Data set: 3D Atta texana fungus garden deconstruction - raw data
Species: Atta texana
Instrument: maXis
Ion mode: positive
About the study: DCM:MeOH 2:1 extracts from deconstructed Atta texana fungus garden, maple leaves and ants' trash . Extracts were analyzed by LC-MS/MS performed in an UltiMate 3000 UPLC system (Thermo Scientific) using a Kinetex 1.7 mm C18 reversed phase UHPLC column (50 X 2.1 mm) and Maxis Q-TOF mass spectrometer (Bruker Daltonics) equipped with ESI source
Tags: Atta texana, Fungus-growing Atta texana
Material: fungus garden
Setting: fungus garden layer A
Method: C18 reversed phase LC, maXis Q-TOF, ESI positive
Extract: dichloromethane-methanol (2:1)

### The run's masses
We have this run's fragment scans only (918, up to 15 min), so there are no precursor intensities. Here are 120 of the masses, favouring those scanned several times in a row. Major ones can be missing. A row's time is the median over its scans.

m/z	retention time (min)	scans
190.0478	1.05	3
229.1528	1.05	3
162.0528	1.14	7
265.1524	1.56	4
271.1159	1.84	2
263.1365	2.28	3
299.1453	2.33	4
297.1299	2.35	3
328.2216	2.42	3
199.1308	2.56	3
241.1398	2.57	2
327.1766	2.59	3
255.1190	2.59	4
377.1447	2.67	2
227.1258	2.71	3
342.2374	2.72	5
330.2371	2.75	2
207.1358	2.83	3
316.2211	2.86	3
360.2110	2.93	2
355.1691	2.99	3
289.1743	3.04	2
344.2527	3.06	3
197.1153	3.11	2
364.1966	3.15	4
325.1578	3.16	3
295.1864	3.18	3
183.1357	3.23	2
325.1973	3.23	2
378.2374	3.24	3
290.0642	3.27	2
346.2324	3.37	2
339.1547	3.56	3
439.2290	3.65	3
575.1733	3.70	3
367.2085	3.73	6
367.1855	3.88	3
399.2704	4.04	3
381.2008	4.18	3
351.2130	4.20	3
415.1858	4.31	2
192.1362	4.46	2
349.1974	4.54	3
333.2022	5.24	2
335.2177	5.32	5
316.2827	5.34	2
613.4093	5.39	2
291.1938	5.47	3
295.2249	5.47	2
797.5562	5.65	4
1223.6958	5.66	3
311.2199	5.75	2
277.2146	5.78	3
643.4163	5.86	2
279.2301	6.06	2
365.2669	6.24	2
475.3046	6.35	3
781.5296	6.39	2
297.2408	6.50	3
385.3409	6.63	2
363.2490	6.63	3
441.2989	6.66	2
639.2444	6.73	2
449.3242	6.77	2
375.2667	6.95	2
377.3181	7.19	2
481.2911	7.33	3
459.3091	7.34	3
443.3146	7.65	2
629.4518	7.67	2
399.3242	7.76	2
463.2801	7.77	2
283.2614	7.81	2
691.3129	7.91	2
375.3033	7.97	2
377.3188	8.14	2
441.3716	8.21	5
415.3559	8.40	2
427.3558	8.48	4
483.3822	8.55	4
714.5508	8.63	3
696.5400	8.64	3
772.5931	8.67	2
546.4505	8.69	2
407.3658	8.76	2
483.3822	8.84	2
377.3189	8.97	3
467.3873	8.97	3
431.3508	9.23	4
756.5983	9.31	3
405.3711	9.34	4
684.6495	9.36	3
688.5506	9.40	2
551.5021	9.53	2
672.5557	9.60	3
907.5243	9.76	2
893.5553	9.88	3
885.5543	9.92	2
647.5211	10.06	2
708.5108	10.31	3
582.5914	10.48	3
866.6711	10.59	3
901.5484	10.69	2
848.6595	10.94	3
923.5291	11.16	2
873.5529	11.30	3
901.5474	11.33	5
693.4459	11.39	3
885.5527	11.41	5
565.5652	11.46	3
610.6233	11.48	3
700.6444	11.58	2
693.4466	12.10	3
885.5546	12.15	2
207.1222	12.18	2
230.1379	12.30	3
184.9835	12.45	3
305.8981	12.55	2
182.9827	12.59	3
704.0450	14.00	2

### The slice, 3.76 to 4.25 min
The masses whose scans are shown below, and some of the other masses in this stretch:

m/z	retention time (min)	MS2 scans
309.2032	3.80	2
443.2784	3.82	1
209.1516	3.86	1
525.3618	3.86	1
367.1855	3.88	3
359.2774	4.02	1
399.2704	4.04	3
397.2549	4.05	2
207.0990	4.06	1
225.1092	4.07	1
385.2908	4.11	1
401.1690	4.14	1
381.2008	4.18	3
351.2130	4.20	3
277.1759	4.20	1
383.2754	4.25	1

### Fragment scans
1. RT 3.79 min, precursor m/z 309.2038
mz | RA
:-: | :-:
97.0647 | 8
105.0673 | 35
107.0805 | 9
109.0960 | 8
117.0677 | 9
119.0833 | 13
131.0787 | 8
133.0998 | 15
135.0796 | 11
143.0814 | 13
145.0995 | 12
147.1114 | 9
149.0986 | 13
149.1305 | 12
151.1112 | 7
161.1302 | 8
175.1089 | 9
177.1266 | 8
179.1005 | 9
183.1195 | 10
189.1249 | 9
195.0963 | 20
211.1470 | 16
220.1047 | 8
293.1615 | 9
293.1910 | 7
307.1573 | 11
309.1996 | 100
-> Low-mass fragments fit 97.0647 C6H9O+. Formula: undetermined. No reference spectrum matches.

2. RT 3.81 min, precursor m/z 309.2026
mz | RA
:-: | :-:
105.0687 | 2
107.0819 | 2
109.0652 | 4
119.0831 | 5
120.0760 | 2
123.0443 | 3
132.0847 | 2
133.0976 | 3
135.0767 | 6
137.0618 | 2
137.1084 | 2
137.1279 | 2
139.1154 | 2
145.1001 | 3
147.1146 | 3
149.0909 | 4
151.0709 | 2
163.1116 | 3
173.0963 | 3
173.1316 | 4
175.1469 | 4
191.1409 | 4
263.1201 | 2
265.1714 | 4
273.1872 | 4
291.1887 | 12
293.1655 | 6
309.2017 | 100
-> Low-mass fragments fit 109.0652 C7H9O+. Formula: undetermined. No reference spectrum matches.

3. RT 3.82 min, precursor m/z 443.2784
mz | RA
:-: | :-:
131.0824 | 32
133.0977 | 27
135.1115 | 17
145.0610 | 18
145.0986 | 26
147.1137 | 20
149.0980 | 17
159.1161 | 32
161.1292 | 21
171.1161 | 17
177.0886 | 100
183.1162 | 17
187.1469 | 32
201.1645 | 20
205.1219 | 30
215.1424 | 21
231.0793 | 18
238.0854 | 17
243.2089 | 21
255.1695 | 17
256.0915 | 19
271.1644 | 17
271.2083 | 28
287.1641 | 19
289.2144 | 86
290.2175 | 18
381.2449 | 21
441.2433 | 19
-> Best ion formula, uncertain: C27H39O5+. Some main peaks are unassigned, so the spectrum may be mixed.

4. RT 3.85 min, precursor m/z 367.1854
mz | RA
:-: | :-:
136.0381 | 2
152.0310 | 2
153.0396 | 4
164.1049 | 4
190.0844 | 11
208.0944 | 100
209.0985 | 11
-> Ion C18H27N2O6+, likely [M+H]+ of C18H26N2O6; structure open. A better scan would help confirm this. Confidence 0.76.
Peak formulas, by exact mass: 153.0396 = C4H9O6+

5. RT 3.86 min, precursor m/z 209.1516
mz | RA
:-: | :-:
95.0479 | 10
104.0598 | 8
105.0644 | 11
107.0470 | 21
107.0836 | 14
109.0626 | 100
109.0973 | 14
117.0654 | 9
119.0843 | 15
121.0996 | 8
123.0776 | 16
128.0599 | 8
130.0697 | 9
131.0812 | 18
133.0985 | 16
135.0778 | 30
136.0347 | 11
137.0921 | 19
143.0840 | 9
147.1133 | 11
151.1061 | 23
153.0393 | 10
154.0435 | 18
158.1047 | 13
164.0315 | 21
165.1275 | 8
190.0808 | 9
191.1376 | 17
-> Best ion formula, uncertain: C11H22NaO2+. A better scan would help confirm this.

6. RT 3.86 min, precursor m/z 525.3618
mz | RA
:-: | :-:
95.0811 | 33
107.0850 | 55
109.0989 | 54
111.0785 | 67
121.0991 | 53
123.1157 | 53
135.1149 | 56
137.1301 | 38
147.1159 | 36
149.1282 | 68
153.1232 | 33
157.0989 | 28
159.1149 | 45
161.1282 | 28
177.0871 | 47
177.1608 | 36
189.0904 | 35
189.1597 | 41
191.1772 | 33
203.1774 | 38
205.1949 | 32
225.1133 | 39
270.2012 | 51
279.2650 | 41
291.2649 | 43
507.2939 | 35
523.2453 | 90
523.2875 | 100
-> Low-mass fragments fit 149.1282 C6H17N2O2+, 147.1159 C11H15+, 107.0850 C8H11+. Formula: undetermined. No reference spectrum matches.

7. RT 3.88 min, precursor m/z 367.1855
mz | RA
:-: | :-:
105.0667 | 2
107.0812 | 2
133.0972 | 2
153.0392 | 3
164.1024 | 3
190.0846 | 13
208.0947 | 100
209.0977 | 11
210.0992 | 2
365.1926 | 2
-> Best ion formula, uncertain: C18H27N2O6+. A better scan would help confirm this. Confidence 0.81.

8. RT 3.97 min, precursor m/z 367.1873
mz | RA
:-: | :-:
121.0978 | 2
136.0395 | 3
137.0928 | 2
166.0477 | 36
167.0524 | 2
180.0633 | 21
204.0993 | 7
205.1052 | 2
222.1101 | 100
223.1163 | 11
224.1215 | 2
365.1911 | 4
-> Best ion formula, uncertain: C18H27N2O6+. A better scan would help confirm this. Confidence 0.67.

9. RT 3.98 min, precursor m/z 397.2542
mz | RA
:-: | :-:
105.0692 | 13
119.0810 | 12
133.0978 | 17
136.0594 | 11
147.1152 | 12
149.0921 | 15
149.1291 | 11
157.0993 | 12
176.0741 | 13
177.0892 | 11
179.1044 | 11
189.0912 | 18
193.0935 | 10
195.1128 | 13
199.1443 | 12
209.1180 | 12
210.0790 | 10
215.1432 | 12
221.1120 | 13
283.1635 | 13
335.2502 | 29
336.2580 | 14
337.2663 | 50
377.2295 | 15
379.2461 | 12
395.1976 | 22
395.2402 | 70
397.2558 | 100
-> Low-mass fragments fit 149.0921 C5H13N2O3+, 119.0810 C4H11N2O2+, 105.0692 C8H9+. Formula: undetermined. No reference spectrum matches.

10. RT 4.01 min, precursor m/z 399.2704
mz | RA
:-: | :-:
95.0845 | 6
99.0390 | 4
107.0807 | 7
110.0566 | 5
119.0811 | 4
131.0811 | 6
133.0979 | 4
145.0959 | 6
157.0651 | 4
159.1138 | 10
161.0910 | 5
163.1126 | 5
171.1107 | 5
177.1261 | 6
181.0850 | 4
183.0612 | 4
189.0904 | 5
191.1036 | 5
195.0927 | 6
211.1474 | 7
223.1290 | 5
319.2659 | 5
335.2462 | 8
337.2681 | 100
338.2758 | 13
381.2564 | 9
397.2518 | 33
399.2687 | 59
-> Low-mass fragments fit 131.0811 C5H11N2O2+, 107.0807 C3H11N2O2+. Formula: undetermined. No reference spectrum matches.

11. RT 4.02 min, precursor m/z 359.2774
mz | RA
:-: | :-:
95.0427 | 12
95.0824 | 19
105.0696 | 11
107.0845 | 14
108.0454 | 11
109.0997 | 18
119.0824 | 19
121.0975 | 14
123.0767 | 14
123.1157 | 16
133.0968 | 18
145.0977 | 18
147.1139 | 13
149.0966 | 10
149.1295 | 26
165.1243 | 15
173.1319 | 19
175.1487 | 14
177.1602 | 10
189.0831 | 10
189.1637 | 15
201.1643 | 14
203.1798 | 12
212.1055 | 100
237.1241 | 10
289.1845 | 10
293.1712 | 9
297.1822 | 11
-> Ion formula C20H39O5+; adduct and structure open. A better scan would help confirm this. Some main peaks are unassigned, so the spectrum may be mixed.

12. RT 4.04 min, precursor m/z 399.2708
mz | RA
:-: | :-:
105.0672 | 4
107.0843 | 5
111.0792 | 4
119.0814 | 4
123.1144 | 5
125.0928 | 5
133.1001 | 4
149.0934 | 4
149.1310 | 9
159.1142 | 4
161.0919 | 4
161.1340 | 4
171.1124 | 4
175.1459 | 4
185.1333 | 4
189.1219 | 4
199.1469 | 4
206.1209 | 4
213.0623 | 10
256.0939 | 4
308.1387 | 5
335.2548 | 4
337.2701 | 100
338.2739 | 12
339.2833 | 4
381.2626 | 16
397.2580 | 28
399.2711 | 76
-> Ion C20H40NaO6+, likely [M+Na]+ of C20H40O6; structure open. Confidence 0.76.
Ranked candidates for C20H40O6 [M+Na]+: 3,6,8,11-Tetrahydroxy-16,17-dimethyloctadecanoic acid, CC(C)C(C)CCCCC(O)CCC(O)CC(O)CCC(O)CC(=O)O, p=0.05 | none of these, p=0.95
Peak formulas, by exact mass: 125.0928 = C6H14NaO+ | 133.1001 = C10H13+ | 335.2548 = C19H36NaO3+ loss of CH2O2 + H2O | 337.2701 = C19H38NaO3+ loss of CH2O3 | 381.2626 = C20H38NaO5+ loss of H2O | 399.2711 = C20H40NaO6+ precursor

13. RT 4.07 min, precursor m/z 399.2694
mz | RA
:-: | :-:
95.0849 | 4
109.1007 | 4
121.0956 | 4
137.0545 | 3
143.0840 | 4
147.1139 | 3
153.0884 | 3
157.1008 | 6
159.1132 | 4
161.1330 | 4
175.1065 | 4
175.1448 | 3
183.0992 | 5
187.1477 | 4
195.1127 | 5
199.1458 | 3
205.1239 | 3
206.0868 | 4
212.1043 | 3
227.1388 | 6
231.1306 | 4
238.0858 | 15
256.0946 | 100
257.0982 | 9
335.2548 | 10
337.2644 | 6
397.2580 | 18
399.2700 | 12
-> Best ion formula, uncertain: C20H40NaO6+. A better scan would help confirm this. Some main peaks are unassigned, so the spectrum may be mixed.

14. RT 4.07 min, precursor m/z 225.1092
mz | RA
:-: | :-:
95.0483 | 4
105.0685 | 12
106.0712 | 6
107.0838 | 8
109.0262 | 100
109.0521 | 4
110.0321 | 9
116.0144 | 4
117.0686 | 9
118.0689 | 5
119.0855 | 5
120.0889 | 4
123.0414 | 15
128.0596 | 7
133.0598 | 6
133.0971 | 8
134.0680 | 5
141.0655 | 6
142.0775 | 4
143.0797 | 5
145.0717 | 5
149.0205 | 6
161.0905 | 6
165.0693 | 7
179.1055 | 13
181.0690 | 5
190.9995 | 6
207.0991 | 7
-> Best ion formula, uncertain: C10H18NaO4+. Confidence 0.59.
Peak formulas, by exact mass: 95.0483 = C6H7O+ | 109.0262 = C4H6NaO2+ | 119.0855 = C9H11+ | 123.0414 = C5H8NaO2+ | 207.0991 = C10H16NaO3+ loss of H2O

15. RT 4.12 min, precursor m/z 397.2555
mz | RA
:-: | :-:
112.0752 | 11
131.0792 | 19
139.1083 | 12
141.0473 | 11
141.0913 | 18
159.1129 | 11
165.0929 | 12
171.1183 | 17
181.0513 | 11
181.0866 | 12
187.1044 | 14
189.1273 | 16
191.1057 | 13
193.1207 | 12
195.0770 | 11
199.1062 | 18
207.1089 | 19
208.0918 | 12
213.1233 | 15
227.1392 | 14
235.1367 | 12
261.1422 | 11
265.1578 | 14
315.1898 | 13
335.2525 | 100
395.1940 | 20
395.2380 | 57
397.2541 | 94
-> Low-mass fragments fit 159.1129 C7H15N2O2+, 141.0913 C8H13O2+. Formula: undetermined. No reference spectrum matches.

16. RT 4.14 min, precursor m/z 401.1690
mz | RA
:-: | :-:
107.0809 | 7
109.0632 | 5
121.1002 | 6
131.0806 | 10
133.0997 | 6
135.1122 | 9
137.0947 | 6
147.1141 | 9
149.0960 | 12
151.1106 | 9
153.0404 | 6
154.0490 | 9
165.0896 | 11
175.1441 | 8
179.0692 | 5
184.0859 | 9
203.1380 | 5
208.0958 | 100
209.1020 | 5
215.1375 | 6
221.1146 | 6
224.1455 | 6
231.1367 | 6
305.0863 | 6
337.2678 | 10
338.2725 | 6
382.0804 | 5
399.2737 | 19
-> Low-mass fragments fit 149.0960 C10H13O+, 135.1122 C5H15N2O2+, 131.0806 C5H11N2O2+, 107.0809 C3H11N2O2+. Formula: undetermined. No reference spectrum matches.

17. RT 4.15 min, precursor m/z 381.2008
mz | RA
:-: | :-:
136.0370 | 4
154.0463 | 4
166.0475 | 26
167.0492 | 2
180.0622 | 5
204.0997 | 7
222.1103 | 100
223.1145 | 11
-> Ranked ion formulas (unconfirmed): C19H29N2O6+, score 0.34. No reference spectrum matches.

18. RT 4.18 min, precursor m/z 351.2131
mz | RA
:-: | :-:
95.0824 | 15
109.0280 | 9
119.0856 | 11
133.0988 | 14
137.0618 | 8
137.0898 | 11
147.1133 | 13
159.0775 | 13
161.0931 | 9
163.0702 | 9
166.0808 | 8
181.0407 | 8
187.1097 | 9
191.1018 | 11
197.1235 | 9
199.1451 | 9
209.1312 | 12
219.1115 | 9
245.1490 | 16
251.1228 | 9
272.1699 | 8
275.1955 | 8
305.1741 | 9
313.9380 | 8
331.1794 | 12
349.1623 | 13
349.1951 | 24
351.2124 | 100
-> Best ion formula, uncertain: C18H32NaO5+. This spectrum alone may not be enough to confirm it.

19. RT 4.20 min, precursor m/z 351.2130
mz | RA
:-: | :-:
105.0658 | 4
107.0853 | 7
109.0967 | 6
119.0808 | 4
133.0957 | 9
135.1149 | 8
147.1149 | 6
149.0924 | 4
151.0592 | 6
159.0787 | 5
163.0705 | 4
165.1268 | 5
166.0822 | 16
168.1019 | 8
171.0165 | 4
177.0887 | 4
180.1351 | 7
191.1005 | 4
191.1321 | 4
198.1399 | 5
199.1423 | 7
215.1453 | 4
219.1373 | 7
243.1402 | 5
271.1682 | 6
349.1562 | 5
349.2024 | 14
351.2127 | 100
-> Low-mass fragments fit 119.0808 C4H11N2O2+, 107.0853 C8H11+, 105.0658 C3H9N2O2+. Formula: undetermined. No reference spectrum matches.

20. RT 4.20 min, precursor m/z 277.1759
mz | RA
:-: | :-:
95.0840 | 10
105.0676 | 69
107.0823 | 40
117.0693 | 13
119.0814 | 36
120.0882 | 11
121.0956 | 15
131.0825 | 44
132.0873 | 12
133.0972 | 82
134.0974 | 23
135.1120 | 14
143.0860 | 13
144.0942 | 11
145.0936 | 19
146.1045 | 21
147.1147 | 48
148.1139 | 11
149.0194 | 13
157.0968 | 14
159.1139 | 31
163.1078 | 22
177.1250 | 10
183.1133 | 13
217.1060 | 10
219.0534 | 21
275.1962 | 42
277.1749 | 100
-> Low-mass fragments fit 163.1078 C6H15N2O3+, 135.1120 C5H15N2O2+, 133.0972 C5H13N2O2+, 119.0814 C4H11N2O2+. Formula: undetermined. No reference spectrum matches.

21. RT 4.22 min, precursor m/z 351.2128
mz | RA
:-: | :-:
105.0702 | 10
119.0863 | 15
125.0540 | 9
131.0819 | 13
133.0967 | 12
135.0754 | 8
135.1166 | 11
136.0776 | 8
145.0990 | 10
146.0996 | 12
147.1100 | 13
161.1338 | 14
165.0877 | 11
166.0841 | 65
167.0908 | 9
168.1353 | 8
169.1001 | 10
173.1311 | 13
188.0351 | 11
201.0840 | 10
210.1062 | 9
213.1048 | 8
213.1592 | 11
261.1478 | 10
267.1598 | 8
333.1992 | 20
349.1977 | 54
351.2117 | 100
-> Low-mass fragments fit 169.1001 C13H13+, 135.1166 C10H15+, 133.0967 C5H13N2O2+, 105.0702 C8H9+. Formula: undetermined. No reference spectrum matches.

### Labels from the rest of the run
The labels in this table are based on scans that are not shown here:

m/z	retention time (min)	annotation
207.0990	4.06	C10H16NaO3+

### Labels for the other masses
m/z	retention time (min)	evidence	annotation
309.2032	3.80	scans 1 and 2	unknown
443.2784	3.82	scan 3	tentatively C27H39O5+ (the spectrum may be mixed)
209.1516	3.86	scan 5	tentatively C11H22NaO2+
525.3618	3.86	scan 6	unknown
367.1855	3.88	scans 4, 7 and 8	probably C18H26N2O6 [M+H]+
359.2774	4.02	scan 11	probably C20H39O5+ (the spectrum may be mixed)
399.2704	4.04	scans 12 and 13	probably C20H40O6 [M+Na]+
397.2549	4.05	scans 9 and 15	unknown
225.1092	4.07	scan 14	tentatively C10H18NaO4+
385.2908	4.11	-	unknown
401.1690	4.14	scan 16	unknown
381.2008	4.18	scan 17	unknown
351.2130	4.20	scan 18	tentatively C18H32NaO5+
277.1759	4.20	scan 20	unknown
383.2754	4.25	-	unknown